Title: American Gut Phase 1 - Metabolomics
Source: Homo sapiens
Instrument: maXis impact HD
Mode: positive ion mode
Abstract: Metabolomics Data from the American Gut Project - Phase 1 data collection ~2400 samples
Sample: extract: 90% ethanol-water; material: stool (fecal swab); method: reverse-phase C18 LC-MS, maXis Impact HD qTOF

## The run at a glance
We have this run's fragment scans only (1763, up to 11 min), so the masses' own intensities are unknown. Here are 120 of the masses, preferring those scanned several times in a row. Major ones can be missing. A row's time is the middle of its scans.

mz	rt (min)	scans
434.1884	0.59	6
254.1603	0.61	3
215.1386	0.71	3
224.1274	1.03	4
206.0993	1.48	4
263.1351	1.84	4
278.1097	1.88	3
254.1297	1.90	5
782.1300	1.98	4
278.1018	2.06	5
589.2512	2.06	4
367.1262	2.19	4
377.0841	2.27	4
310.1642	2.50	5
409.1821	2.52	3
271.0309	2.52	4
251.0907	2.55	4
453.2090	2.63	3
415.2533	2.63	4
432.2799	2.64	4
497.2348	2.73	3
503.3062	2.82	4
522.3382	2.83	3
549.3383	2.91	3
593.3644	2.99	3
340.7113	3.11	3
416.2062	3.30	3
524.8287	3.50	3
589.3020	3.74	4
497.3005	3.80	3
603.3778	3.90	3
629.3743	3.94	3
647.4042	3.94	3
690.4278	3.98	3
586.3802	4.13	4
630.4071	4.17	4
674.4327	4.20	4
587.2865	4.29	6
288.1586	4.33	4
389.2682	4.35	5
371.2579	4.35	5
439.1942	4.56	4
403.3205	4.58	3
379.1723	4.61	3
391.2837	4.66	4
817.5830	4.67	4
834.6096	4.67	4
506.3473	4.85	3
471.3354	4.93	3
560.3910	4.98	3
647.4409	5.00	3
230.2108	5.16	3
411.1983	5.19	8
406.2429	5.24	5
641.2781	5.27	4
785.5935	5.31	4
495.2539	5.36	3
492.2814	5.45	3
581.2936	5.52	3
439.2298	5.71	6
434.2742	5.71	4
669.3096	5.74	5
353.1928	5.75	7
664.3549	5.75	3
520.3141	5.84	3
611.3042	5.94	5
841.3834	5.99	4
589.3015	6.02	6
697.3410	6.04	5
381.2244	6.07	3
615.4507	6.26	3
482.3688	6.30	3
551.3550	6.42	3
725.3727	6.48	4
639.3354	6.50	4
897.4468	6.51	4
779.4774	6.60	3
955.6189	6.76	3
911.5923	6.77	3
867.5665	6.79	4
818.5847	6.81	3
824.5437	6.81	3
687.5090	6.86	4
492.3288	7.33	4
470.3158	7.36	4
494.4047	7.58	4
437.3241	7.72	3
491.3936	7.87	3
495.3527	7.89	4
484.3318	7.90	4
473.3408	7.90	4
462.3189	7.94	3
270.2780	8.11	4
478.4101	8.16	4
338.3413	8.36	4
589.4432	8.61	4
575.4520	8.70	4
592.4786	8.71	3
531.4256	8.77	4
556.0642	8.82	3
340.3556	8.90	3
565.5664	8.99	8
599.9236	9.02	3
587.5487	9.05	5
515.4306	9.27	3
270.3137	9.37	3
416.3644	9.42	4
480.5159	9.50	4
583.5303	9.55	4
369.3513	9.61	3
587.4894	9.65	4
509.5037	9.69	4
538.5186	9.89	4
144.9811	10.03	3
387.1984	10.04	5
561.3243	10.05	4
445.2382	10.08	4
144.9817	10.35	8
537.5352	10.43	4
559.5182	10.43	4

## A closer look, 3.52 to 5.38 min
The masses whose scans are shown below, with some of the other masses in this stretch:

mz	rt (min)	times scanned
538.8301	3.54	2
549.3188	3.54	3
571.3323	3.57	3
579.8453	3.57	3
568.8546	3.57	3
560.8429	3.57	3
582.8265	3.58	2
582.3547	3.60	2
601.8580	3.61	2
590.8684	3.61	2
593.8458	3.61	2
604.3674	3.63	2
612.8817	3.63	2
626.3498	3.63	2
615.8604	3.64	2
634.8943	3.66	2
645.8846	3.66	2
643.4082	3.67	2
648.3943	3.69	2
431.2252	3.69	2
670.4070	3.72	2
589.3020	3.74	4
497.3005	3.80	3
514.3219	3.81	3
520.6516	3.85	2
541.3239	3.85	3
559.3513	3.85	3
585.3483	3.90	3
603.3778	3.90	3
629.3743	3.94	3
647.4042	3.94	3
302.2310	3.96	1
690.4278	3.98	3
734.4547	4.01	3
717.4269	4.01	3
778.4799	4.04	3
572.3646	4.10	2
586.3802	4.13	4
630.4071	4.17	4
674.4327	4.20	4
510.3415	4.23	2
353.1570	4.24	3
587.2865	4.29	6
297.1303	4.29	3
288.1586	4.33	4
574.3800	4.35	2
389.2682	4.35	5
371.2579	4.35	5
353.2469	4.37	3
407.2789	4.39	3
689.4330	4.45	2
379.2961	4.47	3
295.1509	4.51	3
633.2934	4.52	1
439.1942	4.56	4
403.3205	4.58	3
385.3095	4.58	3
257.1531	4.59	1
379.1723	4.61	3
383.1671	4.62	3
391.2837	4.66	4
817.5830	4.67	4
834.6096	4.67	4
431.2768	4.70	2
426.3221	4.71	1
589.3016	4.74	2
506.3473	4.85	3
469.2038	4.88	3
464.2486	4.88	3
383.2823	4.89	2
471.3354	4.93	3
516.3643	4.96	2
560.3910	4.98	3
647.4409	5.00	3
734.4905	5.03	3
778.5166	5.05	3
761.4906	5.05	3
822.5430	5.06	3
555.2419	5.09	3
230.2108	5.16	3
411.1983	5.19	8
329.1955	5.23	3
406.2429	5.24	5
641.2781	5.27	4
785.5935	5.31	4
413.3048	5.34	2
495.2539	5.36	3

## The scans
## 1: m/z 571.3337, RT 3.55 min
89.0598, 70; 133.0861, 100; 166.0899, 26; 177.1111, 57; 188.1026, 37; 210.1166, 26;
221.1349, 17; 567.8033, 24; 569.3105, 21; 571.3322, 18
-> Small ions: 133.0861 C6H13O3+, 89.0598 C4H9O2+. No confident formula. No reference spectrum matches.

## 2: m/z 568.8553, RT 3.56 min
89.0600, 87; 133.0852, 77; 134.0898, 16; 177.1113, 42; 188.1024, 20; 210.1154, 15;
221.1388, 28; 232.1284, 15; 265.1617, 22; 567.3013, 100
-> Small ions: 89.0600 C4H9O2+. No confident formula. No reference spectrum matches.

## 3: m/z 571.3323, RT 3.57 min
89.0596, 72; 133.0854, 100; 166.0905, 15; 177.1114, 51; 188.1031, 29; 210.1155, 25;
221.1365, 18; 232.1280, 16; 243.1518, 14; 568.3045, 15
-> Tentative composition C26H51O13+. Another ion of the same compound would help confirm this.
Annotated peaks:
  89.0596: C4H9O2+
  133.0854: C6H13O3+
  177.1114: C8H17O4+

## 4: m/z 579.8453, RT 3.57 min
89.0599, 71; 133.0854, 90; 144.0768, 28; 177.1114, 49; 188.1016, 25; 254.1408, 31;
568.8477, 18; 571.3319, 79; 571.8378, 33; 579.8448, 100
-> Small ions: 133.0854 C6H13O3+, 89.0599 C4H9O2+. No confident formula. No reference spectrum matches.

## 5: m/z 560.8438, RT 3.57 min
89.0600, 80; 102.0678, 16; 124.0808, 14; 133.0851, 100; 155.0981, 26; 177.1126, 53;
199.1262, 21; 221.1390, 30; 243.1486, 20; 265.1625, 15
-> Small ions: 89.0600 C4H9O2+. No confident formula. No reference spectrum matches.

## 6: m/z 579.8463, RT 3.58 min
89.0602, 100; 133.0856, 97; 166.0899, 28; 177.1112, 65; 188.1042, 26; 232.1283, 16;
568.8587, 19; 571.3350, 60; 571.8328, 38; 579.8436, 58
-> Small ions: 133.0856 C6H13O3+, 89.0602 C4H9O2+. No confident formula. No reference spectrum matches.

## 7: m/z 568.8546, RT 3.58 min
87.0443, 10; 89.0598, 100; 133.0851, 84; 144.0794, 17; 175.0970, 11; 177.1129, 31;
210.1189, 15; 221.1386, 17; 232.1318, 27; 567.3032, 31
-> Small ions: 89.0598 C4H9O2+, 87.0443 C4H7O2+. No confident formula. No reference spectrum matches.

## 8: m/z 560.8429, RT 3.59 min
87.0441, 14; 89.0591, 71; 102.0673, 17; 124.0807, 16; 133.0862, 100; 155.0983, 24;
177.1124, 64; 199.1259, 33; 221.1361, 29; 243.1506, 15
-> Small ions: 133.0862 C6H13O3+, 89.0591 C4H9O2+, 87.0441 C4H7O2+. No confident formula. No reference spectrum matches.

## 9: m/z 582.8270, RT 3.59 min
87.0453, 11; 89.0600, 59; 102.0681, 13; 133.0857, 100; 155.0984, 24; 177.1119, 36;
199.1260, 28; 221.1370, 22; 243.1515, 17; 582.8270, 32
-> Small ions: 133.0857 C6H13O3+, 89.0600 C4H9O2+. No confident formula. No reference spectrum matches.

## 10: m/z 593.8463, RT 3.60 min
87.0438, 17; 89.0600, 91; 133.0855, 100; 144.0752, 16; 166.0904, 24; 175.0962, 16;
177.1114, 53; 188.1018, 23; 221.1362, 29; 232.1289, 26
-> Small ions: 133.0855 C6H13O3+, 89.0600 C4H9O2+, 87.0438 C4H7O2+. No confident formula. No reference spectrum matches.

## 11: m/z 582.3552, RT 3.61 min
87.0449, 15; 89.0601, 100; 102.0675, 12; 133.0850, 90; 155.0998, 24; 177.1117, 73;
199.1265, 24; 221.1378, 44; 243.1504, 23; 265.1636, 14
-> Small ions: 89.0601 C4H9O2+. No confident formula. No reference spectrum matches.

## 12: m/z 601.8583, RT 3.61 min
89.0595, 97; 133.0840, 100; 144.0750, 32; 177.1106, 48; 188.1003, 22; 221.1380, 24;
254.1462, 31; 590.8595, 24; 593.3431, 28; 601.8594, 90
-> Small ions: 89.0595 C4H9O2+. No confident formula. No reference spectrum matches.

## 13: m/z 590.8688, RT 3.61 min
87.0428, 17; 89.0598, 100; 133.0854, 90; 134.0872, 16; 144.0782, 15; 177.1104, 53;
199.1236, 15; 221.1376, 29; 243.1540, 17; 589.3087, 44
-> Small ions: 133.0854 C6H13O3+, 89.0598 C4H9O2+. No confident formula. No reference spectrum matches.

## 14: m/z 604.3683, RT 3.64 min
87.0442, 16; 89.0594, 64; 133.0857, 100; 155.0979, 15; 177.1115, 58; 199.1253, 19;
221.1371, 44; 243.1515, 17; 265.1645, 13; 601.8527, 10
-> The ion is C30H54NO11+. This scan alone may not settle the call.
Annotated peaks:
  87.0442: C4H7O2+
  89.0594: C4H9O2+
  133.0857: C6H13O3+
  177.1115: C8H17O4+
  221.1371: C10H21O5+
  265.1645: C12H25O6+

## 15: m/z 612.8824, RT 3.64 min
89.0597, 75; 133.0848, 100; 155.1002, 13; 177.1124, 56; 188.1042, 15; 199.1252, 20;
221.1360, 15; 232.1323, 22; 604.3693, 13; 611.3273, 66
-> Small ions: 89.0597 C4H9O2+. No confident formula. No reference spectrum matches.

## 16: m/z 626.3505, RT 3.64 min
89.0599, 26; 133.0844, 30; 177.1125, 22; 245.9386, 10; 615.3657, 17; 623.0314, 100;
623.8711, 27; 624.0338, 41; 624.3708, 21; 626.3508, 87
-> Tentative composition C30H53NNaO11+. Another ion of the same compound would help confirm this. Some main peaks are unassigned, so the spectrum may be mixed.

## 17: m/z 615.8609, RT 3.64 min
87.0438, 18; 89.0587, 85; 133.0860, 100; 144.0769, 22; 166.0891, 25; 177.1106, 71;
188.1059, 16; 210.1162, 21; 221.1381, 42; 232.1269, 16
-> Small ions: 133.0860 C6H13O3+, 89.0587 C4H9O2+, 87.0438 C4H7O2+. No confident formula. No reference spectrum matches.

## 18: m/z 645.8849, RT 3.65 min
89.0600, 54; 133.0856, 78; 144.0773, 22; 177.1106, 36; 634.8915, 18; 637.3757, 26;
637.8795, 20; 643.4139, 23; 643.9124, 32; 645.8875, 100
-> Small ions: 133.0856 C6H13O3+, 89.0600 C4H9O2+. No confident formula. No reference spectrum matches.

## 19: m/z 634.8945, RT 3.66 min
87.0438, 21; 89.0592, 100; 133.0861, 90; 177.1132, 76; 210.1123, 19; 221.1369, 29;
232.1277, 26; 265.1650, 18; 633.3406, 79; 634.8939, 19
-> Small ions: 133.0861 C6H13O3+, 89.0592 C4H9O2+, 87.0438 C4H7O2+. No confident formula. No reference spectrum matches.

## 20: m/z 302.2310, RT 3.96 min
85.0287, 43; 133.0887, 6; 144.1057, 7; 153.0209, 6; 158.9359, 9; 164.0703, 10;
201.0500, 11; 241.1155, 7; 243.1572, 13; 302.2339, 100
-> Neutral losses: C3H9N to 243.1572. Small ions: 85.0287 C4H5O2+. Formula candidates: C16H32NO4+ 0.18. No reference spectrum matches.

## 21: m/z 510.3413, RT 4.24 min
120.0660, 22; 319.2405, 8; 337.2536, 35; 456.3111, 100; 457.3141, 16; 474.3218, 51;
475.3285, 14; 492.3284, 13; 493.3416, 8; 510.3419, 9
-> [M+H]+ of C28H47NO7; probably Thr-CA, CC(O)C(NC(=O)CCC(C)C1CCC2C3C(O)CC4CC(O)CCC4(C)C3CC(O)C12C)C(=O)O or a near isomer. Class: Steroids and steroid derivatives.
Annotated peaks:
  120.0660: C4H10NO3+
  456.3111: C28H42NO4+ (loss of 3 H2O)
  474.3218: C28H44NO5+ (loss of 2 H2O)
  475.3285: C28H45NO5+•
  492.3284: C28H46NO6+ (loss of H2O)
  510.3419: C28H48NO7+ (precursor)

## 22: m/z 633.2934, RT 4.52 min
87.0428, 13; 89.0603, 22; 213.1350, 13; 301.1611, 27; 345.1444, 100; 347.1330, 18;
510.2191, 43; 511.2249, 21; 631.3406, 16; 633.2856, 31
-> No confident formula. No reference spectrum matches.

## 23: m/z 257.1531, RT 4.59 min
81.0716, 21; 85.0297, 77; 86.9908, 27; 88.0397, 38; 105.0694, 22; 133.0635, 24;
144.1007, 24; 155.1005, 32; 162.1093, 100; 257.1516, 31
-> Tentative composition C17H21O2+. Some main peaks are unassigned, so the spectrum may be mixed.

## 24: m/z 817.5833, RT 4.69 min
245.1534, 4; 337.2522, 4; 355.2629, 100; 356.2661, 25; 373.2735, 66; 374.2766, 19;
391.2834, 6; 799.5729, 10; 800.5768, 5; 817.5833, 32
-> The ion is C48H81O10+.
Annotated peaks:
  337.2522: C24H33O+
  355.2629: C24H35O2+
  373.2735: C24H37O3+
  391.2834: C24H39O4+
  799.5729: C48H79O9+ (loss of H2O)
  817.5833: C48H81O10+ (precursor)

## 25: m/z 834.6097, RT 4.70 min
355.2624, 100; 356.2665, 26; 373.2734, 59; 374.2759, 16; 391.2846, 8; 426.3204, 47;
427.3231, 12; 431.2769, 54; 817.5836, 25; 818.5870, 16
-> The ion is C48H84NO10+. Class: Steroids and steroid derivatives.
Annotated peaks:
  355.2624: C24H35O2+
  373.2734: C24H37O3+
  391.2846: C24H39O4+
  426.3204: C24H44NO5+
  431.2769: C26H39O5+
  817.5836: C48H81O10+ (loss of NH3)
  818.5870: C48H82O10+•

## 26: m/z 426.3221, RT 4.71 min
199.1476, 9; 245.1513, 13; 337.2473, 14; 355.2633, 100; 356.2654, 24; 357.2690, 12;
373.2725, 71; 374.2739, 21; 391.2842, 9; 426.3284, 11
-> [M+NH4]+ of C24H40O5; probably cholic acid, CC(CCC(=O)O)C1CCC2C3C(O)CC4CC(O)CCC4(C)C3CC(O)C12C or a near isomer. Class: Steroids and steroid derivatives. This scan alone may not settle the call.
Annotated peaks:
  199.1476: C15H19+
  355.2633: C24H35O2+
  373.2725: C24H37O3+ (loss of 2 H2O + NH3)
  391.2842: C24H39O4+ (loss of H2O + NH3)
Structure candidates for C24H40O5 [M+NH4]+, most likely first:
  cholic acid, CC(CCC(=O)O)C1CCC2C3C(O)CC4CC(O)CCC4(C)C3CC(O)C12C 0.09
  1,3,12-Trihydroxycholan-24-oic acid, CC(CCC(=O)O)C1CCC2C3CCC4CC(O)CC(O)C4(C)C3CC(O)C12C 0.08
  1beta,3alpha,7alpha-Trihydroxy-5beta-cholan-24-oic Acid, CC(CCC(=O)O)C1CCC2C3C(O)CC4CC(O)CC(O)C4(C)C3CCC12C 0.06
  avicholic acid, CC(CCC(=O)O)C1C(O)CC2C3C(O)CC4CC(O)CCC4(C)C3CCC21C 0.03
  not listed 0.74

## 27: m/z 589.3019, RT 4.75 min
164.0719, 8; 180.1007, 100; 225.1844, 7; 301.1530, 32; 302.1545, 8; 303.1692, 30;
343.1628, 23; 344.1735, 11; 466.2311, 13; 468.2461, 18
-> Likely formula C33H40N4O6 ([M+H]+, ion C33H41N4O6+). Class: Tetrapyrroles and derivatives.
Annotated peaks:
  180.1007: C10H14NO2+
  225.1844: C14H25O2+
  301.1530: C17H21N2O3+
  303.1692: C17H23N2O3+
  343.1628: C19H23N2O4+
  344.1735: C22H22N3O+
  466.2311: C26H32N3O5+
  468.2461: C26H34N3O5+
Structure candidates for C33H40N4O6 [M+H]+, most likely first:
  C=CC1=C(C)C(Cc2[nH]c(Cc3[nH]c(CC4NC(=O)C(C)=C4C=C)c(C)c3CCC(=O)O)c(CCC(=O)O)c2C)NC1=O 0.40
  C=CC1=C(C)C(Cc2[nH]c(Cc3[nH]c(CC4NC(=O)C(C=C)=C4C)c(C)c3CCC(=O)O)c(CCC(=O)O)c2C)NC1=O (in silico) 0.03
  not listed 0.57

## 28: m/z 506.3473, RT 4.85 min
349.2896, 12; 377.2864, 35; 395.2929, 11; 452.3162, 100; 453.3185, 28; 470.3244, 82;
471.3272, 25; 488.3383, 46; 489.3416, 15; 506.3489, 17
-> The ion is C29H48NO6+. Class: Steroids and steroid derivatives.
Annotated peaks:
  349.2896: C26H37+
  395.2929: C27H39O2+
  452.3162: C29H42NO3+ (loss of 3 H2O)
  470.3244: C29H44NO4+ (loss of 2 H2O)
  506.3489: C29H48NO6+ (precursor)

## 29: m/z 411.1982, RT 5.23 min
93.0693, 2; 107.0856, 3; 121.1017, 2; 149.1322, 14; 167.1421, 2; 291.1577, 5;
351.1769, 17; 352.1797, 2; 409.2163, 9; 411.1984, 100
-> Likely formula C19H32O8 ([M+Na]+, ion C19H32NaO8+). Class: Carboxylic acids and derivatives.
Annotated peaks:
  93.0693: C7H9+
  107.0856: C8H11+
  121.1017: C9H13+
  149.1322: C11H17+
  167.1421: C11H19O+
  291.1577: C17H23O4+
  351.1769: C17H28NaO6+ (loss of C2H4O2)
  411.1984: C19H32NaO8+ (precursor)

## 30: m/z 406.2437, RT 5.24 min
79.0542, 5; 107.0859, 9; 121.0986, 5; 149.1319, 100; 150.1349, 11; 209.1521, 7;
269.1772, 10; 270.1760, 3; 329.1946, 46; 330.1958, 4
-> Elutes with scan 29, and the two masses fit one molecule, C19H32O8, as [M+Na]+ there and [M+NH4]+ here. The ion is then C19H36NO8+.
Annotated peaks:
  79.0542: C6H7+
  107.0859: C8H11+
  149.1319: C11H17+
  209.1521: C13H21O2+
  329.1946: C17H29O6+ (loss of C2H7NO2)

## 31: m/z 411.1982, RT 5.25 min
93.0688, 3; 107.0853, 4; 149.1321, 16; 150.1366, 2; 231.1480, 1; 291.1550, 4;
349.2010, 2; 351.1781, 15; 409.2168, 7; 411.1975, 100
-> Likely formula C19H32O8 ([M+Na]+, ion C19H32NaO8+). Class: Carboxylic acids and derivatives.
Annotated peaks:
  93.0688: C7H9+
  107.0853: C8H11+
  149.1321: C11H17+
  291.1550: C15H24NaO4+
  411.1975: C19H32NaO8+ (precursor)

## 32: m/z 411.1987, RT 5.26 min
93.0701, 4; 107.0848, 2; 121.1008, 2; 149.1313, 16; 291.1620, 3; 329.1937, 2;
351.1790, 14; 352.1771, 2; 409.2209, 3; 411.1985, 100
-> Likely formula C19H32O8 ([M+Na]+, ion C19H32NaO8+).
Annotated peaks:
  93.0701: C7H9+
  107.0848: C8H11+
  121.1008: C9H13+
  149.1313: C11H17+
  351.1790: C19H27O6+
  411.1985: C19H32NaO8+ (precursor)

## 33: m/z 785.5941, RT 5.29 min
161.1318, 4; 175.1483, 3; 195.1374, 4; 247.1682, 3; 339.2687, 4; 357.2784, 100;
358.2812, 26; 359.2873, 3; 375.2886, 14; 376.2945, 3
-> The ion is C48H81O8+. Class: Steroids and steroid derivatives.
Annotated peaks:
  195.1374: C12H19O2+
  357.2784: C24H37O2+
  375.2886: C24H39O3+

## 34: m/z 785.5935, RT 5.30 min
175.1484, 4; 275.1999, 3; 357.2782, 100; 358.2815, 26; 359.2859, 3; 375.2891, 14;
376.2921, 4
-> The ion is C48H81O8+. Class: Steroids and steroid derivatives.
Annotated peaks:
  357.2782: C24H37O2+
  375.2891: C24H39O3+

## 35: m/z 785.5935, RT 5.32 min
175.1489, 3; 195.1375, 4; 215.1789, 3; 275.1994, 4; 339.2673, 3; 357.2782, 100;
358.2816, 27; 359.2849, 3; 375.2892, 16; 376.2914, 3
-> The ion is C48H81O8+. Class: Steroids and steroid derivatives.
Annotated peaks:
  195.1375: C12H19O2+
  357.2782: C24H37O2+
  375.2892: C24H39O3+

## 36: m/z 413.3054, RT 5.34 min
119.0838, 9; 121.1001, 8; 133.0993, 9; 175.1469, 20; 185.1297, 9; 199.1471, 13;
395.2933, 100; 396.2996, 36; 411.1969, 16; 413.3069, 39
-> The ion is C27H41O3+. Class: Steroids and steroid derivatives.
Annotated peaks:
  121.1001: C9H13+
  175.1469: C13H19+
  199.1471: C15H19+
  395.2933: C27H39O2+ (loss of H2O)
Structure candidates for C27H40O3 [M+H]+, most likely first:
  Calcipotriol, C=C1C(=CC=C2CCCC3(C)C2CCC3C(C)C=CC(O)C2CC2)CC(O)CC1O 0.10
  CC(CCCC(C=O)C(=O)O)C1CCC2C3CCC4=CCC=CC4(C)C3CCC12C 0.04
  not listed 0.86

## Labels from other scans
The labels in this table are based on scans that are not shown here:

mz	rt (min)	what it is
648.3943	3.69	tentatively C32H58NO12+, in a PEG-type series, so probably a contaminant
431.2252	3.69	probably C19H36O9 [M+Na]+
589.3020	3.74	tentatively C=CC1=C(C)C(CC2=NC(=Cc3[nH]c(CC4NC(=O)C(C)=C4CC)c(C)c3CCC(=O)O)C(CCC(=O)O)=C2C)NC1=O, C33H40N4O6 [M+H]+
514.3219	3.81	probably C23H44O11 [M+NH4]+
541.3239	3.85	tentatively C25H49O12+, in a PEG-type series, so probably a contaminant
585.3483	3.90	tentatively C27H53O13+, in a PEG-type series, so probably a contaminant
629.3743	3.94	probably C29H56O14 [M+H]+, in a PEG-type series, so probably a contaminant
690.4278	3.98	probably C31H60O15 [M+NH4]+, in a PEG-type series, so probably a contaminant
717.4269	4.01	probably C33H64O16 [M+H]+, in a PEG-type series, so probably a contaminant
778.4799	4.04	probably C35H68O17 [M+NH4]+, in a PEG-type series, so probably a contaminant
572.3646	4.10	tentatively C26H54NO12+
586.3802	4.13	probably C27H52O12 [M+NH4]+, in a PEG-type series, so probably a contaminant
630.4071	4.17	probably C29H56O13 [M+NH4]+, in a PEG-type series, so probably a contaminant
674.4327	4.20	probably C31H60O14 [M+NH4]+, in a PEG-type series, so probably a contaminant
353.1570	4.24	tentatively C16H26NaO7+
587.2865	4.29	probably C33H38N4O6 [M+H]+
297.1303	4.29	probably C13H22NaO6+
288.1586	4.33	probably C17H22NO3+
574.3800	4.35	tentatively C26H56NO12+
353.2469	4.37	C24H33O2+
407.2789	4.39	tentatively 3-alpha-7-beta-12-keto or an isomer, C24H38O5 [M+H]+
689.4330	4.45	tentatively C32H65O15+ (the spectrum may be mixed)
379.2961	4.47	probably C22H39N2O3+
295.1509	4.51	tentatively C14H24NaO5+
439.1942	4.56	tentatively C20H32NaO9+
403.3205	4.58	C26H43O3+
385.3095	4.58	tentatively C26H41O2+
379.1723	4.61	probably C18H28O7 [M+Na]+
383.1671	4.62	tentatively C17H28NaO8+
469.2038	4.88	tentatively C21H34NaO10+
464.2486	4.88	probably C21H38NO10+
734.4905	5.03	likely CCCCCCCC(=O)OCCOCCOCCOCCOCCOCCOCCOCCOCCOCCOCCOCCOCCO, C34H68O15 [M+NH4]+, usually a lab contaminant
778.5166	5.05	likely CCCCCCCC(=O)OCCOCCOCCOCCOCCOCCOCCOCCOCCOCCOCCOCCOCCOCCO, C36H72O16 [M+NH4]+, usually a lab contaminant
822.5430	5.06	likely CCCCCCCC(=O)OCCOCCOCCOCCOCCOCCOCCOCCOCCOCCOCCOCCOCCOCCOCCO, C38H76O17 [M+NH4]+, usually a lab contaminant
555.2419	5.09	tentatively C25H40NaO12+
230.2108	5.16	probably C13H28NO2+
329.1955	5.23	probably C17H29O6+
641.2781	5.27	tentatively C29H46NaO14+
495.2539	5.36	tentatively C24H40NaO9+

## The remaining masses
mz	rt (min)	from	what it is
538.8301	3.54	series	likely an ethoxylated polymer, one of a series with steps of C2H4O
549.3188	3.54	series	likely an ethoxylated polymer, one of a series with steps of C2H4O
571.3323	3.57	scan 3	tentatively C26H51O13+, in a PEG-type series, so probably a contaminant
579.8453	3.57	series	likely an ethoxylated polymer, one of a series with steps of C2H4O
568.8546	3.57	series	likely an ethoxylated polymer, one of a series with steps of C2H4O
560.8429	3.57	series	likely an ethoxylated polymer, one of a series with steps of C2H4O
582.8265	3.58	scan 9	unlabelled
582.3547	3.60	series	likely an ethoxylated polymer, one of a series with steps of C2H4O
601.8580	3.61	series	likely an ethoxylated polymer, one of a series with steps of C2H4O
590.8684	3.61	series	likely an ethoxylated polymer, one of a series with steps of C2H4O
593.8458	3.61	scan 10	unlabelled
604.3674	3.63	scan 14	probably C30H54NO11+, in a PEG-type series, so probably a contaminant
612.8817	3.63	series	likely an ethoxylated polymer, one of a series with steps of C2H4O
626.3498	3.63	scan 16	tentatively C30H53NNaO11+ (the spectrum may be mixed)
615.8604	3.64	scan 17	unlabelled
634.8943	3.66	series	likely an ethoxylated polymer, one of a series with steps of C2H4O
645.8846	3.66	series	likely an ethoxylated polymer, one of a series with steps of C2H4O
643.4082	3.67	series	likely an ethoxylated polymer, one of a series with steps of C2H4O
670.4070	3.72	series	likely an ethoxylated polymer, one of a series with steps of C2H4O
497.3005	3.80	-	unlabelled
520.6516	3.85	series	likely an ethoxylated polymer, one of a series with steps of C2H4O
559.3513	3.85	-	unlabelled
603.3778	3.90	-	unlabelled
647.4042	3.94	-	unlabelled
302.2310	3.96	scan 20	unlabelled
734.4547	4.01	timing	probably [M+NH4]+ of the molecule that gives 717.4269 (C33H64O16), in a PEG-type series, so probably a contaminant
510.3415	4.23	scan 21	likely Thr-CA or an isomer, C28H47NO7 [M+H]+
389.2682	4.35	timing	probably [M+H-H2O]+ of the molecule that gives 407.2789 (tentatively 3-alpha-7-beta-12-keto or an isomer)
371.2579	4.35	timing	probably [M+H-2H2O]+ of the molecule that gives 407.2789 (tentatively 3-alpha-7-beta-12-keto or an isomer)
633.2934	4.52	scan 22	unlabelled
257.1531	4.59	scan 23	tentatively C17H21O2+ (the spectrum may be mixed)
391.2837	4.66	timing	probably [M+H-H2O]+ of the molecule that gives 426.3221 (likely cholic acid or an isomer)
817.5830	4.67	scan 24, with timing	probably [2M+H]+ of the molecule that gives 426.3221 (likely cholic acid or an isomer)
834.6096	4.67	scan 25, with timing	probably [2M+NH4]+ of the molecule that gives 426.3221 (likely cholic acid or an isomer)
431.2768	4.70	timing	probably [M+Na]+ of the molecule that gives 426.3221 (likely cholic acid or an isomer)
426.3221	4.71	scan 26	likely cholic acid or an isomer, C24H40O5 [M+NH4]+
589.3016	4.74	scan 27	probably C33H40N4O6 [M+H]+
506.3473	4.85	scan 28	C29H48NO6+
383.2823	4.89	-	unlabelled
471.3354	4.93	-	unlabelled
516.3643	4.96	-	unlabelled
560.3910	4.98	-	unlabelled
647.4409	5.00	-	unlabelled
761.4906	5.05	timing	probably [M+H]+ of the molecule that gives 778.5166 (C36H72O16), usually a lab contaminant
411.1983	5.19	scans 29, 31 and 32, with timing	probably [M+Na]+ of the molecule that gives 406.2429 (C19H32O8)
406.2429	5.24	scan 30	probably C19H32O8 [M+NH4]+
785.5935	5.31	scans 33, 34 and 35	C48H81O8+
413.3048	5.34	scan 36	C27H41O3+

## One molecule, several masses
- At 4.01 min, 2 masses probably come from one molecule, C33H64O16, in a PEG-type series, so probably a contaminant: 717.4269 [M+H]+ and 734.4547 [M+NH4]+.
- At 4.39 min, 3 masses probably come from one molecule, tentatively 3-alpha-7-beta-12-keto or an isomer (C24H38O5): 407.2789 [M+H]+, 389.2682 [M+H-H2O]+ and 371.2579 [M+H-2H2O]+.
- At 4.71 min, 5 masses probably come from one molecule, likely cholic acid or an isomer (C24H40O5): 426.3221 [M+NH4]+, 431.2768 [M+Na]+, 391.2837 [M+H-H2O]+, 817.5830 [2M+H]+ and 834.6096 [2M+NH4]+.
- At 5.05 min, 2 masses probably come from one molecule, likely CCCCCCCC(=O)OCCOCCOCCOCCOCCOCCOCCOCCOCCOCCOCCOCCOCCOCCO (C36H72O16), usually a lab contaminant: 778.5166 [M+NH4]+ and 761.4906 [M+H]+.
- At 5.24 min, 2 masses probably come from one molecule, C19H32O8: 406.2429 [M+NH4]+ and 411.1983 [M+Na]+.